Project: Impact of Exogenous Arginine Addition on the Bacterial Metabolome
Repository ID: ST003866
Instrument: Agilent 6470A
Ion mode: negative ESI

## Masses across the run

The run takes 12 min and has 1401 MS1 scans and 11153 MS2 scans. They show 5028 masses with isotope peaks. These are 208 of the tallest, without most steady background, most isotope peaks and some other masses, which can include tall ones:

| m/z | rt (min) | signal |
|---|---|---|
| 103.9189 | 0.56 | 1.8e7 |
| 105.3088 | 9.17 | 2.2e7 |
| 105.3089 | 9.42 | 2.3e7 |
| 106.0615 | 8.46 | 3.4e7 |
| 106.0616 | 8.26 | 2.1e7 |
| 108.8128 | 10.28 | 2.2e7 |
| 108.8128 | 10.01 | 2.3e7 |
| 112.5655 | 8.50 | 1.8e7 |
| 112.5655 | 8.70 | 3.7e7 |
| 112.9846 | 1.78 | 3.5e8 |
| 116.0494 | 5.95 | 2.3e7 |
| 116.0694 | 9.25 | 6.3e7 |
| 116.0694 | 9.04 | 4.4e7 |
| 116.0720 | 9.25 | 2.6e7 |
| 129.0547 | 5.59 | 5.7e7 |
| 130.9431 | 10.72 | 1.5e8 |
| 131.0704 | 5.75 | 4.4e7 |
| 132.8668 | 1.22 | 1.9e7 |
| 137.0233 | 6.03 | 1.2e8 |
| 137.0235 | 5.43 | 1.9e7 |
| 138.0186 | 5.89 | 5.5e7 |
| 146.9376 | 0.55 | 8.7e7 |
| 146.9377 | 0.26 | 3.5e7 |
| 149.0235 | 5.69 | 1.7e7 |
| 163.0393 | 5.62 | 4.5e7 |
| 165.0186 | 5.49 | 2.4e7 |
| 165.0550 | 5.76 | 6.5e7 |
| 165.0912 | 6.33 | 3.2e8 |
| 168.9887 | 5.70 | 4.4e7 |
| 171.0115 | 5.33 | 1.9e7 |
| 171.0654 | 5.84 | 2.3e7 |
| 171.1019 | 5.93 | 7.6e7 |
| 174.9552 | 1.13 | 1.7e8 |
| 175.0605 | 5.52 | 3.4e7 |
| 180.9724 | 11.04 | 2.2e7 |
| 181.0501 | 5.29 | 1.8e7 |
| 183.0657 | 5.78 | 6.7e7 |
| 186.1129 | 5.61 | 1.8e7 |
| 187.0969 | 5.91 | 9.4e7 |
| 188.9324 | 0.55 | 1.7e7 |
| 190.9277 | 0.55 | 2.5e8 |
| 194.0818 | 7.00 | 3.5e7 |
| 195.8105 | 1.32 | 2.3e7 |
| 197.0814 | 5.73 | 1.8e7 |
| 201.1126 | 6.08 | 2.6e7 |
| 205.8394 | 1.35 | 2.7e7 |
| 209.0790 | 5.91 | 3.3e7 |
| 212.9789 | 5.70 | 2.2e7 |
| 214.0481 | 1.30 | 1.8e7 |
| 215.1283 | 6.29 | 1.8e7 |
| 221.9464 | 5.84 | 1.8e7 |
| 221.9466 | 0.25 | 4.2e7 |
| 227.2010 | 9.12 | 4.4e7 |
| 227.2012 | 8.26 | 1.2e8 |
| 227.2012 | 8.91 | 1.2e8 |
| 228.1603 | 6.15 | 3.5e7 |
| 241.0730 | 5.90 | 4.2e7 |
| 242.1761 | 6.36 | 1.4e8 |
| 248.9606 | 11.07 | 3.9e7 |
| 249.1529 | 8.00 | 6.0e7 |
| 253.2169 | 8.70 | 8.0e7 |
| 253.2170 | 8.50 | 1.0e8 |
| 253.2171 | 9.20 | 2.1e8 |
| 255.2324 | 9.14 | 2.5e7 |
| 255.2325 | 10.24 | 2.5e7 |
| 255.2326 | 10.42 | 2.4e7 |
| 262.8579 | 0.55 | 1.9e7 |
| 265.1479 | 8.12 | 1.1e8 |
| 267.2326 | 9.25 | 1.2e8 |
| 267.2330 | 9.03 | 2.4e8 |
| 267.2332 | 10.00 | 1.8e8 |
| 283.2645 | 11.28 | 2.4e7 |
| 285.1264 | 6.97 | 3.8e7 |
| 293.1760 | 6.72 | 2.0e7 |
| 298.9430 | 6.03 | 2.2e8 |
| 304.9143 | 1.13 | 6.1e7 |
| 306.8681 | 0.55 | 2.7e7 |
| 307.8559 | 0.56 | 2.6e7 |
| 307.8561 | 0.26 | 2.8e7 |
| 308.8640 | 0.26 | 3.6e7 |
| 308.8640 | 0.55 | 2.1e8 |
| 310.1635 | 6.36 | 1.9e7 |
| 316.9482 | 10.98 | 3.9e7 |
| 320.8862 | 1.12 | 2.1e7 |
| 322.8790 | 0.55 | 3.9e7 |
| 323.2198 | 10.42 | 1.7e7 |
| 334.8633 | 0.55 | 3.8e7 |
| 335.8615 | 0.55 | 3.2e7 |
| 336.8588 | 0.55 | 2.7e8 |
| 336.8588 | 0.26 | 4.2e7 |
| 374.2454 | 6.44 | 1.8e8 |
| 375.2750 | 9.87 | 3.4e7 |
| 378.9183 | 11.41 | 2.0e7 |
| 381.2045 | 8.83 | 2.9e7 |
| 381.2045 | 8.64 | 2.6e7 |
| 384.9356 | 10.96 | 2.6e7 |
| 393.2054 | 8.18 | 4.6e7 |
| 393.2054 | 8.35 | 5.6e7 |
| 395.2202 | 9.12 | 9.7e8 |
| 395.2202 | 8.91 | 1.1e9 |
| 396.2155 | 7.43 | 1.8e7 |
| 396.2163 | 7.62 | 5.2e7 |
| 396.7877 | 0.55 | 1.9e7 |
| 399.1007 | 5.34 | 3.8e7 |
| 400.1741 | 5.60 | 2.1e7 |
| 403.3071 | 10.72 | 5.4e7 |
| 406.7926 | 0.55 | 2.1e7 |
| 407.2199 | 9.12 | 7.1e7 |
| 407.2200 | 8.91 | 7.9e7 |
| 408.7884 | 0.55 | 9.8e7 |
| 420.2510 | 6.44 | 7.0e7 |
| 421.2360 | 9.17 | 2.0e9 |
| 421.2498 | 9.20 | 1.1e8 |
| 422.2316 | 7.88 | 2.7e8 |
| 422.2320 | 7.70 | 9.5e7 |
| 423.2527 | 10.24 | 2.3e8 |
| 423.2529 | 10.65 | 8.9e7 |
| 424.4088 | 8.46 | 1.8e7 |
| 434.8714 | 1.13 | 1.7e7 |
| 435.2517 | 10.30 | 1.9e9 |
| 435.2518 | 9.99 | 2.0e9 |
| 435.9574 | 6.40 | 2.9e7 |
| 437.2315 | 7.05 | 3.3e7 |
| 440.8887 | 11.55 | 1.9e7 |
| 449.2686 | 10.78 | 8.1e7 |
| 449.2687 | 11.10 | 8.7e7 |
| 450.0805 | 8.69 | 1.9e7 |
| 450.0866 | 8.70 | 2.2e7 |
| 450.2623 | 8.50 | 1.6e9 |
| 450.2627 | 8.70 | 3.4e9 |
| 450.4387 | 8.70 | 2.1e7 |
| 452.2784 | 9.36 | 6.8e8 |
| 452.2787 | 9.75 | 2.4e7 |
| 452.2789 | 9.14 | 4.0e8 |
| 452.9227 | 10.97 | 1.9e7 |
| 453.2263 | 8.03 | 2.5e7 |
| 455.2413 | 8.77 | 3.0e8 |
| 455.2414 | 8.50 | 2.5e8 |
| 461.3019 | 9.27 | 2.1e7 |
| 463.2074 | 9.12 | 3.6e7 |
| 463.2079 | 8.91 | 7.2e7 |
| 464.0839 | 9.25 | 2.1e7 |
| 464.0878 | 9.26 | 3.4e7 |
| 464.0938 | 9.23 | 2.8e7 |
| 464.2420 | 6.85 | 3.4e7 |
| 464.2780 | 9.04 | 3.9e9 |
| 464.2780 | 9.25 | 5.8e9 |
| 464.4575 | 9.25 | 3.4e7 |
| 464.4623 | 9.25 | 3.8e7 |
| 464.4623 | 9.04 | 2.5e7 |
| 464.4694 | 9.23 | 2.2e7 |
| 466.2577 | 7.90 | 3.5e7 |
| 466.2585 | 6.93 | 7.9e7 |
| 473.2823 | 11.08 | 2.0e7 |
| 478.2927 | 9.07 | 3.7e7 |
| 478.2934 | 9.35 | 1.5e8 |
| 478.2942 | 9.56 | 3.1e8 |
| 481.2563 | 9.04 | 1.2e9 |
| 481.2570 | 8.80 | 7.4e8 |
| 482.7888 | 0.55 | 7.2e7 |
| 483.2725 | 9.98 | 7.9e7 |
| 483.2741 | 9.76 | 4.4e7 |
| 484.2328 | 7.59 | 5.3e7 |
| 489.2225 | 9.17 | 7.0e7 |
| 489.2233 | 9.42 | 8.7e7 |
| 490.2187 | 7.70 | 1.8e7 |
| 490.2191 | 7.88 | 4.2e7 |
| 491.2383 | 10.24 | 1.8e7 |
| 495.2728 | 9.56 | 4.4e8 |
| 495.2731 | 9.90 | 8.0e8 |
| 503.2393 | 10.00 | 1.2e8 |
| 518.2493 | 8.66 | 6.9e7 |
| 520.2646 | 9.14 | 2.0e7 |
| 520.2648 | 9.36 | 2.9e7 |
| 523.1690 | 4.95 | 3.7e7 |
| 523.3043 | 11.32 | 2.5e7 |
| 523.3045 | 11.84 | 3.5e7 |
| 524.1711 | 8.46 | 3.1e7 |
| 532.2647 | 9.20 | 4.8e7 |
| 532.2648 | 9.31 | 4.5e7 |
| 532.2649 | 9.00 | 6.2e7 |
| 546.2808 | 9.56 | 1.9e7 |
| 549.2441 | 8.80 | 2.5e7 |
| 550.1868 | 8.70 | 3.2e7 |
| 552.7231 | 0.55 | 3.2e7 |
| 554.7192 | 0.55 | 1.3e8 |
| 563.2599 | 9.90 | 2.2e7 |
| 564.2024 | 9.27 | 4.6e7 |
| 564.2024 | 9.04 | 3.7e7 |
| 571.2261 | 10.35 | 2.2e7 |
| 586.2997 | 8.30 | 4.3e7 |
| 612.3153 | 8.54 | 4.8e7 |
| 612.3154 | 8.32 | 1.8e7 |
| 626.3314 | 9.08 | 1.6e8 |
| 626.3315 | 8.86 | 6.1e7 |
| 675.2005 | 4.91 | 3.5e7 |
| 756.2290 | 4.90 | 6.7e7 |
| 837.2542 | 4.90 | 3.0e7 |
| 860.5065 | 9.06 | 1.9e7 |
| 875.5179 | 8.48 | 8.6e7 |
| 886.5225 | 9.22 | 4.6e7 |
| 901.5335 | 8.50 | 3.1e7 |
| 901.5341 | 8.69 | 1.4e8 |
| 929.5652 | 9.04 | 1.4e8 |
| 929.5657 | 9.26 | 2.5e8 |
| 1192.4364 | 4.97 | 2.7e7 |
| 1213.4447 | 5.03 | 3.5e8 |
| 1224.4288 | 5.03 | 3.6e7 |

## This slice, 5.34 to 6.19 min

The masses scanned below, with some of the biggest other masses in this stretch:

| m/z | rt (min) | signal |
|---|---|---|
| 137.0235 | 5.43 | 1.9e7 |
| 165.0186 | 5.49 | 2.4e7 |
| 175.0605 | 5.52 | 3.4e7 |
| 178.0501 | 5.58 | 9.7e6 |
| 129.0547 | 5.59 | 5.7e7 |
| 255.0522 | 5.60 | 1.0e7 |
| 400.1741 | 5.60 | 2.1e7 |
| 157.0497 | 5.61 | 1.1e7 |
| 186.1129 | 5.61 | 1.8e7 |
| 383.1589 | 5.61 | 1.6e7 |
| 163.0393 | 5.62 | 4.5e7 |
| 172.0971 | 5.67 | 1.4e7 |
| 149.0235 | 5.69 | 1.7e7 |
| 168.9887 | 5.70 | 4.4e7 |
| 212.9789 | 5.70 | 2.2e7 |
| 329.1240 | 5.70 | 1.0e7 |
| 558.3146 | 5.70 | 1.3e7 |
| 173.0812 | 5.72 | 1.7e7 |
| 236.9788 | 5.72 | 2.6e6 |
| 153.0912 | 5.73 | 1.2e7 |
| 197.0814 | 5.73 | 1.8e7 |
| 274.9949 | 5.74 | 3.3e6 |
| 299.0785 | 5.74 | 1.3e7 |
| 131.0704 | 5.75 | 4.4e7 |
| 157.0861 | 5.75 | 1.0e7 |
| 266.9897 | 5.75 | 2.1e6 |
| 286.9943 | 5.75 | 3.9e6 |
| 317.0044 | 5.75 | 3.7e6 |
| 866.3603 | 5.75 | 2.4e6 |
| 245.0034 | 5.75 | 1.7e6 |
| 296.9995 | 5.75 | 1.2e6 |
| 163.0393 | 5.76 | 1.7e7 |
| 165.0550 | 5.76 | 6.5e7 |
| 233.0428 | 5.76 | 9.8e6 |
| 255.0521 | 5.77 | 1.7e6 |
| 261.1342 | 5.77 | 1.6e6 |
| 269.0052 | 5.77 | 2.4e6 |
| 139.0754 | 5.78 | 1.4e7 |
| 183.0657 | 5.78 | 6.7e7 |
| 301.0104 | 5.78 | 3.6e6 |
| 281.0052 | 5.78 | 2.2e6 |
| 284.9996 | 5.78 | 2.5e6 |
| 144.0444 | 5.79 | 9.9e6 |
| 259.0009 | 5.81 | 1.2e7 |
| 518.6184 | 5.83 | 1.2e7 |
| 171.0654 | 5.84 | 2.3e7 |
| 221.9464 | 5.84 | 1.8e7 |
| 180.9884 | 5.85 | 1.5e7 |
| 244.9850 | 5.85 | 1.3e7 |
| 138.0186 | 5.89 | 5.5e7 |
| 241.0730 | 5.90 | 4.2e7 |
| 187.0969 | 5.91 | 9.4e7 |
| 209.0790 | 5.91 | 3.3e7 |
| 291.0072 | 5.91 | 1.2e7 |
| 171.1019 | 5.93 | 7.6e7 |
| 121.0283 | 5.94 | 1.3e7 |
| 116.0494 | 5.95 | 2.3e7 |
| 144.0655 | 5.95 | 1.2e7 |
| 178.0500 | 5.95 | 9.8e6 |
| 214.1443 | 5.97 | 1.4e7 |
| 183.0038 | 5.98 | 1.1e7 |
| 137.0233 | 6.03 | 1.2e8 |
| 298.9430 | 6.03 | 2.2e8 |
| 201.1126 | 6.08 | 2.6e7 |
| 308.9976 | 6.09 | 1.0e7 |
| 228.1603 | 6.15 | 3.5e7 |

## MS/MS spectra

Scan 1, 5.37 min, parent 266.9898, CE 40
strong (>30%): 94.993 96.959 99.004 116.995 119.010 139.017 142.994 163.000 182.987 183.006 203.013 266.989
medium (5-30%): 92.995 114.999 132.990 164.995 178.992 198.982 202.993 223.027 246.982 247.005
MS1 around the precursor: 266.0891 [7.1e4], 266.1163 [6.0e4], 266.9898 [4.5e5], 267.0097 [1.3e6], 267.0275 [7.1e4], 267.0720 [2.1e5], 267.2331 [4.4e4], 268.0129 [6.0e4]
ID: Ion formula C7H2F7O3-; adduct and structure open. This ion alone may not settle the call. Estimated probability 0.96. The spectrum may be mixed.
Peak formulas, by exact mass:
266.989 C7H2F7O3- (precursor)
246.982 C7HF6O3- (loss of HF)
164.995 C6HF4O-
132.990 C5F3O-
119.010 C5H2F3-
116.995 C5F3-
114.999 C5HF2O-
99.004 C5HF2-
92.995 C3F3-

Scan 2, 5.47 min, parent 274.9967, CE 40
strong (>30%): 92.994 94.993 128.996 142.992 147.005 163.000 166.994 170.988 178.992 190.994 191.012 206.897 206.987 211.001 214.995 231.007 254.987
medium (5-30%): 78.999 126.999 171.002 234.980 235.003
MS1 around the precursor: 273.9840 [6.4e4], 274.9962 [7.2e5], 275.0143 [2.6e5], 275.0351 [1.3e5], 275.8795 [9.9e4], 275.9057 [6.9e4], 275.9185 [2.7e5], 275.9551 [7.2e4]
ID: Losses from the precursor: CO2 to 231.007.

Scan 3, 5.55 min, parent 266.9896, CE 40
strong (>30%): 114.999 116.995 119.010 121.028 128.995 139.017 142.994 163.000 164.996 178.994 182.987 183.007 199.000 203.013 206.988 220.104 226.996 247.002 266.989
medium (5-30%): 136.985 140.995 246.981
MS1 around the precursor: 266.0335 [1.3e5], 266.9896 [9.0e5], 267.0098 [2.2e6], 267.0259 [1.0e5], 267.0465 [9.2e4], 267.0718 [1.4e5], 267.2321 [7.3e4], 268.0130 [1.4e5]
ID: Ion formula probably C7H2F7O3-. This ion alone may not settle the call. Estimated probability 0.83. The spectrum may be mixed.
Peak formulas, by exact mass:
266.989 C7H2F7O3- (precursor)
246.981 C7HF6O3- (loss of HF)
206.988 C5HF6O2- (loss of C2HFO)
178.994 C4HF6O- (loss of C3HFO2)
136.985 C4F3O2-
119.010 C5H2F3-
116.995 C5F3-
114.999 C5HF2O-

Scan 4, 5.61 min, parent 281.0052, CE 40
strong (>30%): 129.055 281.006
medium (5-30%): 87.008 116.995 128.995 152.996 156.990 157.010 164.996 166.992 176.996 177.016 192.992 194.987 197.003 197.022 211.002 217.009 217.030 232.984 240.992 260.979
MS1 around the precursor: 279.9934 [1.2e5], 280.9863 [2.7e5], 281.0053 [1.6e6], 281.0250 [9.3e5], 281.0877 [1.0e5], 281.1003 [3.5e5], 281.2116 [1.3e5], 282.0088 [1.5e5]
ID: Ion formula probably C8H4F7O3-. This ion alone may not settle the call. Estimated probability 0.85. The spectrum may be mixed.
Peak formulas, by exact mass:
281.006 C8H4F7O3- (precursor)
232.984 C7F7O- (loss of CH4O2)
211.002 C7H3F4O3- (loss of CHF3)
116.995 C5F3-

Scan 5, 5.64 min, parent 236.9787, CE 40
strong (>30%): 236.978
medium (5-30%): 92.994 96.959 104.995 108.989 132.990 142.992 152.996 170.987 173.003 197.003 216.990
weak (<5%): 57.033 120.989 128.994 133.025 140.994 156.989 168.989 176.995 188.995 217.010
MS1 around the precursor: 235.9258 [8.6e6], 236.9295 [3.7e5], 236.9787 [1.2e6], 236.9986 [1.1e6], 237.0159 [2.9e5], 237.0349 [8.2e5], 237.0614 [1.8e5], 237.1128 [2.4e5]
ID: Ion formula probably C6F7O2-. This ion alone may not settle the call. The spectrum may be mixed.

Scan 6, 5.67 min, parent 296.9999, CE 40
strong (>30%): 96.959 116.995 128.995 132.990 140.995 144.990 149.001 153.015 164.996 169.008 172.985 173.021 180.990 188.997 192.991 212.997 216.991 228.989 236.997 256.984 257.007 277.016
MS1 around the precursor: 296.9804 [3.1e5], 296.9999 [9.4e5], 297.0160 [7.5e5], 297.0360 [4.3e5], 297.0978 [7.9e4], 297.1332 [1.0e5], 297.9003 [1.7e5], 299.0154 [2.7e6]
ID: Ion formula probably C8H4F7O4-. This ion alone may not settle the call. Estimated probability 0.60. The spectrum may be mixed.
Peak formulas, by exact mass:
236.997 C6H3F6O3- (loss of C2HFO)
216.991 C6H2F5O3- (loss of C2H2F2O)
188.997 C5H2F5O2-
132.990 C5F3O-
116.995 C5F3-

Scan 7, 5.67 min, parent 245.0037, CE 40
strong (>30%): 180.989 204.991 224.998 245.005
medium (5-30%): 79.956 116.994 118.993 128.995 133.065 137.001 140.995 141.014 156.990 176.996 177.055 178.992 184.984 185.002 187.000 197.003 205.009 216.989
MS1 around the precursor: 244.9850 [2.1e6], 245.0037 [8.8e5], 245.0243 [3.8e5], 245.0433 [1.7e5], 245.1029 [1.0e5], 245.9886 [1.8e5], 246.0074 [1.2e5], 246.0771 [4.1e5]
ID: Ion C6H4F6NaO2-, likely [M+Na-2H]- of C6H6F6O2; structure open. This ion alone may not settle the call. Estimated probability 0.74. The spectrum may be mixed.
Peak formulas, by exact mass:
205.009 C6H3F6O- (loss of HNaO)
197.003 C4H3F6O2- (loss of C2HNa)
180.989 C4H2F4NaO2- (loss of C2H2F2)
178.992 C4HF6O- (loss of C2H3NaO)
176.996 C4H2F5O2- (loss of C2H2FNa)
156.990 C2H2F4NaO2- (loss of C4H2F2)

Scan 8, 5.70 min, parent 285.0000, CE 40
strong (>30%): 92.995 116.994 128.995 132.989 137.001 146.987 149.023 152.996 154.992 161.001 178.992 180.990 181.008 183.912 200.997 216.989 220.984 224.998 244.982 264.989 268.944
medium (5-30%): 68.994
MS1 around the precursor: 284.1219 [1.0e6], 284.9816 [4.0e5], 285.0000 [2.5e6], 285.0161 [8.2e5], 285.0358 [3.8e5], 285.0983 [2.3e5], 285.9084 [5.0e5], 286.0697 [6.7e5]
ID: Losses from the precursor: CH2O2 + H2O to 220.984.

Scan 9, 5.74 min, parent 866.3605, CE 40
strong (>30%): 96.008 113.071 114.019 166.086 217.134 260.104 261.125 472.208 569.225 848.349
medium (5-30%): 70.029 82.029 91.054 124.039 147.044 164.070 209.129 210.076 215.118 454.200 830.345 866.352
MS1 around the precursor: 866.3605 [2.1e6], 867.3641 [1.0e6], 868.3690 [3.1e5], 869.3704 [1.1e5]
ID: Losses from the precursor: H2O to 848.349.

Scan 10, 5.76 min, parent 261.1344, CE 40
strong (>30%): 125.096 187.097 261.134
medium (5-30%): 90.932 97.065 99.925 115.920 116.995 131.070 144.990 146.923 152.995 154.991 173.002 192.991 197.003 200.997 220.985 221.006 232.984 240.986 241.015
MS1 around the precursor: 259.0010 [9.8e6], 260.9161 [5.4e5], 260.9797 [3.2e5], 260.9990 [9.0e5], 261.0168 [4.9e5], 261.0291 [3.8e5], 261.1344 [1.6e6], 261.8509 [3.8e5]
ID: Ion formula probably C12H21O6-. Estimated probability 0.87. The spectrum may be mixed.
Peak formulas, by exact mass:
261.134 C12H21O6- (precursor)
187.097 C9H15O4- (loss of C3H6O2)
131.070 C6H11O3-
125.096 C8H13O-
97.065 C6H9O-

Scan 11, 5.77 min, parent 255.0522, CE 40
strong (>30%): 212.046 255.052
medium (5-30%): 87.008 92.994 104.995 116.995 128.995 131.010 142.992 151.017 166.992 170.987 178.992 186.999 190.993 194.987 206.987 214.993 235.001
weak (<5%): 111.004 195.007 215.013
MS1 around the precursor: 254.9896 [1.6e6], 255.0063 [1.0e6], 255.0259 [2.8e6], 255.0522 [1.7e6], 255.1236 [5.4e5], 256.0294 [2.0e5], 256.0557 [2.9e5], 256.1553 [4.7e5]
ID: Ion C12H7N4O3-, likely [M-H]- of C12H8N4O3; structure open. The spectrum may be mixed.

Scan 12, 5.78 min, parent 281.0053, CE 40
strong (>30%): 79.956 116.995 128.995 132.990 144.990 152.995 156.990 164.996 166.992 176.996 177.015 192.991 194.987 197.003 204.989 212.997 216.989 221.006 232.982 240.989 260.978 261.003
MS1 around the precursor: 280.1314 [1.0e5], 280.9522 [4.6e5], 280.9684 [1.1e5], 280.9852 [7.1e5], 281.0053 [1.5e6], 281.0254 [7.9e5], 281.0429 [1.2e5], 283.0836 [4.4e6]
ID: Losses from the precursor: CH2O2 + H2O to 216.989. The spectrum may be mixed.

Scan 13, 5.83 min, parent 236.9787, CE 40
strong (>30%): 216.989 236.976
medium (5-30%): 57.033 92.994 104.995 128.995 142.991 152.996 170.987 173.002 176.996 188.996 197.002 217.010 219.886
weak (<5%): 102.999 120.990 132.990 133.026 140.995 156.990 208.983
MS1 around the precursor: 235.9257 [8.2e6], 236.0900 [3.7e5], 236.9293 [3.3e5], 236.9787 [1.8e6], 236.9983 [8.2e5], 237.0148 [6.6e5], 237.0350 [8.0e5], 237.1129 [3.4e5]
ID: Ion formula probably C6F7O2-. This ion alone may not settle the call. The spectrum may be mixed.

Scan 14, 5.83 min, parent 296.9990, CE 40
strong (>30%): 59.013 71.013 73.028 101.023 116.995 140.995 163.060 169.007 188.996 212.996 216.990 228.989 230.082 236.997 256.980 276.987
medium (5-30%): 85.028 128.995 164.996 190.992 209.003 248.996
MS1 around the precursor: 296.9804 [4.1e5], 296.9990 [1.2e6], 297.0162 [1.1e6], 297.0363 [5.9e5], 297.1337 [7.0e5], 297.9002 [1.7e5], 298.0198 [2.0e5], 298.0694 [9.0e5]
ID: Ion formula probably C8H4F3N2O7-. This ion alone may not settle the call. The spectrum may be mixed.

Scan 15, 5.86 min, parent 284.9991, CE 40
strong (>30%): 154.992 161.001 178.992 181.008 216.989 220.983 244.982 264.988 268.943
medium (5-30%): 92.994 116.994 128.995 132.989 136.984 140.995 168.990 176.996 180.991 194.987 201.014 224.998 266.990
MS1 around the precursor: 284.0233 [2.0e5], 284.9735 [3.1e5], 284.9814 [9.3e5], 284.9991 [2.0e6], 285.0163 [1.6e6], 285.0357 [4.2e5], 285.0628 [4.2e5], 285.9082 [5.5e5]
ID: Losses from the precursor: CH2O2 + H2O to 220.983. The spectrum may be mixed.

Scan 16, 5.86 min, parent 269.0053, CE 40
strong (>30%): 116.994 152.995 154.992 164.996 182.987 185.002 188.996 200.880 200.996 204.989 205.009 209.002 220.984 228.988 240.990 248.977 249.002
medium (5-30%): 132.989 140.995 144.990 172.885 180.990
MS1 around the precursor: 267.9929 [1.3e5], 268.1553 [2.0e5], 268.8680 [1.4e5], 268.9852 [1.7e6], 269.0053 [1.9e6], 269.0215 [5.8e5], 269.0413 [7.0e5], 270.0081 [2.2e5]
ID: Ion formula probably C7H4F7O3-. This scan alone may not settle the call. Estimated probability 0.89. The spectrum may be mixed.
Peak formulas, by exact mass:
220.984 C6F7O- (loss of CH4O2)
209.002 C5H3F6O2- (loss of C2HFO)
205.009 C6H3F6O- (loss of CHFO2)
204.989 C6F7- (loss of CH2O2 + H2O)
188.996 C5H2F5O2- (loss of C2H2F2O)
152.995 C5HF4O-
132.989 C5F3O-
116.994 C5F3-

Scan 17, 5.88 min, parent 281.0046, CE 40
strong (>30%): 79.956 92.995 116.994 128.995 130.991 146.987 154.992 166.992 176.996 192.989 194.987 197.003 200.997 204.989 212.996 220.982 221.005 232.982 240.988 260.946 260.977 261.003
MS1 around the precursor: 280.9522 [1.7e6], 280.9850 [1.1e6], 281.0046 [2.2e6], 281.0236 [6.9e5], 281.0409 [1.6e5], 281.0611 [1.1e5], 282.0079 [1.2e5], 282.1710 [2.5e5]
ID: Ion formula probably C8H4F7O3-. This ion alone may not settle the call. Estimated probability 0.85. The spectrum may be mixed.
Peak formulas, by exact mass:
232.982 C7F7O- (loss of CH4O2)
221.005 C6H3F6O2- (loss of C2HFO)
220.982 C6F7O- (loss of C2H4O2)
204.989 C6F7- (loss of C2H4O3)
116.994 C5F3-
92.995 C3F3-

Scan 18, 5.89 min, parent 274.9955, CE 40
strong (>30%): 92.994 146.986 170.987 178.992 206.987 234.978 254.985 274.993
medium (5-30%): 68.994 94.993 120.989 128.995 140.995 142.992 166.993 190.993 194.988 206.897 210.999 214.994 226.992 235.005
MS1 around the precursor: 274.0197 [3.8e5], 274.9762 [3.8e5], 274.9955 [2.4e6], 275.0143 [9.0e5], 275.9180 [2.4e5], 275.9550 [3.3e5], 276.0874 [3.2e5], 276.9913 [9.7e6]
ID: Ion formula probably C9H2F7O2-. Estimated probability 0.63.
Peak formulas, by exact mass:
274.993 C9H2F7O2- (precursor)
254.985 C9HF6O2- (loss of HF)
120.989 C4F3O-
92.994 C3F3-
68.994 CF3-

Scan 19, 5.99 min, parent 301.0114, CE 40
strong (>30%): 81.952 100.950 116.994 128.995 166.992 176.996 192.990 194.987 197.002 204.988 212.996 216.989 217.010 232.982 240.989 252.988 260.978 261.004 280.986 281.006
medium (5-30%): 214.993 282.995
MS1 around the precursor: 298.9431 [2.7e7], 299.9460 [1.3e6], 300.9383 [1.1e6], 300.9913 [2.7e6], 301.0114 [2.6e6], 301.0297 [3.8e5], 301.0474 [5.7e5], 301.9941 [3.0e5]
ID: Losses from the precursor: HF to 281.006, C2H4O2 to 240.989. The spectrum may be mixed.

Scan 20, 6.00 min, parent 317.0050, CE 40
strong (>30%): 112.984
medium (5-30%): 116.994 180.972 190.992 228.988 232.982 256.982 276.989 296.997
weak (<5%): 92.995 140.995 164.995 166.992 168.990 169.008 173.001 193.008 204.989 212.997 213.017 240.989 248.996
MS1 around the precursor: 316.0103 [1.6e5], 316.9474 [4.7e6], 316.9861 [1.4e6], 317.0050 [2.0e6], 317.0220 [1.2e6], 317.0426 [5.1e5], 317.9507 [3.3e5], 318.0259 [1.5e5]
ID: Formula candidates: C11H4F3N2O6- 0.65. The spectrum may be mixed.

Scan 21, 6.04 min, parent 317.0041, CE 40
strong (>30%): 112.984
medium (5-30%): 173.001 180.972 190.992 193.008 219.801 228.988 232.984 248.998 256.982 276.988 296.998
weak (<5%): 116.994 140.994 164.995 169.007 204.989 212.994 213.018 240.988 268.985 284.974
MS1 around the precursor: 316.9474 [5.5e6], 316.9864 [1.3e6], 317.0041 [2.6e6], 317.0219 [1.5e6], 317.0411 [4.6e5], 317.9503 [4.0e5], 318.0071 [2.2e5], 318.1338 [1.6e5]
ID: No confident match or formula. The spectrum may be mixed.

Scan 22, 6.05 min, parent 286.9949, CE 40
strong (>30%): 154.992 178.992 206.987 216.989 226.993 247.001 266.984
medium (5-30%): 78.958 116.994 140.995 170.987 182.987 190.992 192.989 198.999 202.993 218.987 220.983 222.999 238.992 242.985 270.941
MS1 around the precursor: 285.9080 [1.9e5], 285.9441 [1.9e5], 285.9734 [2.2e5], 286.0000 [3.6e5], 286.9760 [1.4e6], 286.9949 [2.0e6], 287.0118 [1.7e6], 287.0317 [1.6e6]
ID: Formula candidates: C12H6ClF2O4- 0.16. The spectrum may be mixed.

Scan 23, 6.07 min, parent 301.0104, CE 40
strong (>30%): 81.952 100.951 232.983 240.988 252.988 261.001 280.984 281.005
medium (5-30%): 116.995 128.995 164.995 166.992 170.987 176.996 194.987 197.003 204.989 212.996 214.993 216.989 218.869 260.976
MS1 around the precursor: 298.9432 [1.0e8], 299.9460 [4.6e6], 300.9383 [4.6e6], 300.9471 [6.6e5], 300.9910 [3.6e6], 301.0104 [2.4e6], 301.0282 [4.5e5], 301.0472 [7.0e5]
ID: Losses from the precursor: HF to 281.005, C2H4O2 to 240.988. The spectrum may be mixed.

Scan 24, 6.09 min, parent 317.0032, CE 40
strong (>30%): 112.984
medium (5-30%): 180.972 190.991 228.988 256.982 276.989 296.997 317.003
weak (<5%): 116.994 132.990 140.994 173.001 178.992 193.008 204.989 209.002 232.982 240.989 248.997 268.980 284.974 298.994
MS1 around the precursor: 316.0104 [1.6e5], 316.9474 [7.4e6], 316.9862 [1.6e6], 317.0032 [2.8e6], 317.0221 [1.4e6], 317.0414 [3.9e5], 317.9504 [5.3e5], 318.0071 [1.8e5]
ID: Formula candidates: C11H4F3N2O6- 0.69. The spectrum may be mixed.

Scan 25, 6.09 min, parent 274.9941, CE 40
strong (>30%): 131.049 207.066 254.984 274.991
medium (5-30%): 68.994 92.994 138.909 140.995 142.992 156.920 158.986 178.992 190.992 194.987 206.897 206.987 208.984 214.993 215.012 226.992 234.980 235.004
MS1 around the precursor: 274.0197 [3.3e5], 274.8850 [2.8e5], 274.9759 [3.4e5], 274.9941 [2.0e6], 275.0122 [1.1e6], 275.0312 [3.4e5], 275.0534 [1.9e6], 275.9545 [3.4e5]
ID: Ion formula probably C7H3F7NaO2-. This ion alone may not settle the call. Estimated probability 0.53. The spectrum may be mixed.
Peak formulas, by exact mass:
274.991 C7H3F7NaO2- (precursor)
254.984 C7H2F6NaO2- (loss of HF)
208.984 C5F7O- (loss of C2H3NaO)
158.986 C4F5O-

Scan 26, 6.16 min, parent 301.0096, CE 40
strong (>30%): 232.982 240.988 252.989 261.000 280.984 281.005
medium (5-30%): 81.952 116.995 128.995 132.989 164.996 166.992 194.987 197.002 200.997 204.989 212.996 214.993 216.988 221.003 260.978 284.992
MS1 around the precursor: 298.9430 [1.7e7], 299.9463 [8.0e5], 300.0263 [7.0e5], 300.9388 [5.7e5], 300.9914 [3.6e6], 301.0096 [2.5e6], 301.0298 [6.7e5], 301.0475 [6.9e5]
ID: Losses from the precursor: HF to 281.005, C2H4O2 to 240.988. The spectrum may be mixed.

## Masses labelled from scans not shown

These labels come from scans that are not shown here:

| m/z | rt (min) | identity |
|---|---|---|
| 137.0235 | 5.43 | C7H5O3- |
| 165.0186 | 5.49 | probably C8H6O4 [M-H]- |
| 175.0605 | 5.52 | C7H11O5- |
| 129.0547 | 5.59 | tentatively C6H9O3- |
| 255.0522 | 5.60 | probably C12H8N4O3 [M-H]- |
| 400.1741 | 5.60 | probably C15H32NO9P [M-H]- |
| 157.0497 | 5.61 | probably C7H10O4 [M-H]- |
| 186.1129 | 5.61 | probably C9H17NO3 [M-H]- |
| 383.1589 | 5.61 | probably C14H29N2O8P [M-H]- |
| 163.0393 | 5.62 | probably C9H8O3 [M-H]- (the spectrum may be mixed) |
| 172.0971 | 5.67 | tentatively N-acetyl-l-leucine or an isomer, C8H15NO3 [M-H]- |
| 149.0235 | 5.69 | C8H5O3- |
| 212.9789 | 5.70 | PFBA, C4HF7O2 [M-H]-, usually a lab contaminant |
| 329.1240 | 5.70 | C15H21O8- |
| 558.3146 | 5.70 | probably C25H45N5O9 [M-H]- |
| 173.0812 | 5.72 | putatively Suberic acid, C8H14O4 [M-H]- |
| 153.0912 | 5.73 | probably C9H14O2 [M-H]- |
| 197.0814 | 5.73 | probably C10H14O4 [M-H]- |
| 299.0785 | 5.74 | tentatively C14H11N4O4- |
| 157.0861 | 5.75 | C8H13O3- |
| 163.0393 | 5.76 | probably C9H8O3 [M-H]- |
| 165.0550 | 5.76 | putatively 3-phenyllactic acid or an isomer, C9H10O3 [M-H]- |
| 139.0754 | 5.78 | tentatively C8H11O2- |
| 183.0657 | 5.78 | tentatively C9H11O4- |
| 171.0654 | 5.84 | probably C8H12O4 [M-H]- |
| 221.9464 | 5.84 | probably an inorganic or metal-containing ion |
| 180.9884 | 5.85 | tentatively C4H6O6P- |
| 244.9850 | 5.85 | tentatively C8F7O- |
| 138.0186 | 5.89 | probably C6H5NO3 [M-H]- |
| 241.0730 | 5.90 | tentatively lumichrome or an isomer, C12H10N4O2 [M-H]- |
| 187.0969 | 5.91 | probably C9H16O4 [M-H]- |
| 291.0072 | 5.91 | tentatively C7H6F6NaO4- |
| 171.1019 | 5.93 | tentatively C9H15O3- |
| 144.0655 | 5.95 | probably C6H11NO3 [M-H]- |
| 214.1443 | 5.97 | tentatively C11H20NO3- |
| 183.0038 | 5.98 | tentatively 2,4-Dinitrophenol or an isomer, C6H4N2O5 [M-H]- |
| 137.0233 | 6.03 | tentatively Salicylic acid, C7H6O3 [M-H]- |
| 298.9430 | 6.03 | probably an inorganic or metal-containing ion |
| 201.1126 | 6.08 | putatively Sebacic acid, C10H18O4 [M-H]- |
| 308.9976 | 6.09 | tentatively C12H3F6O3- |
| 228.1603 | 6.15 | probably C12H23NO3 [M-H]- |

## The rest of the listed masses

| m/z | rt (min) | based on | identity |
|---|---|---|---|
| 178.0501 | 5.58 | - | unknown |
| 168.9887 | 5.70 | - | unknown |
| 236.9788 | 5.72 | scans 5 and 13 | tentatively C6F7O2- (the spectrum may be mixed) |
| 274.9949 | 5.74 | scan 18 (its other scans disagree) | tentatively C9H2F7O2- |
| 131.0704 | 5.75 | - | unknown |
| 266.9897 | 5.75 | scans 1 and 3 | probably C7H2F7O3- (the spectrum may be mixed) |
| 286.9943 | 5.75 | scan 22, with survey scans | probably an isotope peak of 284.9975 |
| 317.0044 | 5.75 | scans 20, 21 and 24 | unknown |
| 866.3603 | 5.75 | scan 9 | unknown |
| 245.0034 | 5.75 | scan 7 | probably C6H6F6O2 [M+Na-2H]- (the spectrum may be mixed) |
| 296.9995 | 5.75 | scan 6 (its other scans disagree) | tentatively C8H4F7O4- (the spectrum may be mixed) |
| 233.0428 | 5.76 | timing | probably [M-H+HCOONa]- of the molecule that gives 165.0550 (putatively 3-phenyllactic acid or an isomer) |
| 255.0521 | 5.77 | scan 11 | probably C12H8N4O3 [M-H]- (the spectrum may be mixed) |
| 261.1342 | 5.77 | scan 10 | tentatively C12H21O6- (the spectrum may be mixed) |
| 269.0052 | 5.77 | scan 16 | tentatively C7H4F7O3- (the spectrum may be mixed) |
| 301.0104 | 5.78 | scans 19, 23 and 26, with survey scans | probably an isotope peak of 299.0155 |
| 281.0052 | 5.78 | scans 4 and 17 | tentatively C8H4F7O3- (the spectrum may be mixed) |
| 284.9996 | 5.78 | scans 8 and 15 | unknown |
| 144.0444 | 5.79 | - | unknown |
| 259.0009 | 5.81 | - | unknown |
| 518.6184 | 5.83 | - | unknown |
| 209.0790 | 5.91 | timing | probably [M+Na-2H]- of the molecule that gives 187.0969 (C9H16O4) |
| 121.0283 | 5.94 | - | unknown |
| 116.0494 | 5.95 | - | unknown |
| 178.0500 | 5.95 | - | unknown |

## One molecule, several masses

- At 5.76 min, 2 masses probably come from one molecule, putatively 3-phenyllactic acid or an isomer (C9H10O3): 165.0550 [M-H]- and 233.0428 [M-H+HCOONa]-.
- At 5.91 min, 2 masses probably come from one molecule, C9H16O4: 187.0969 [M-H]- and 209.0790 [M+Na-2H]-.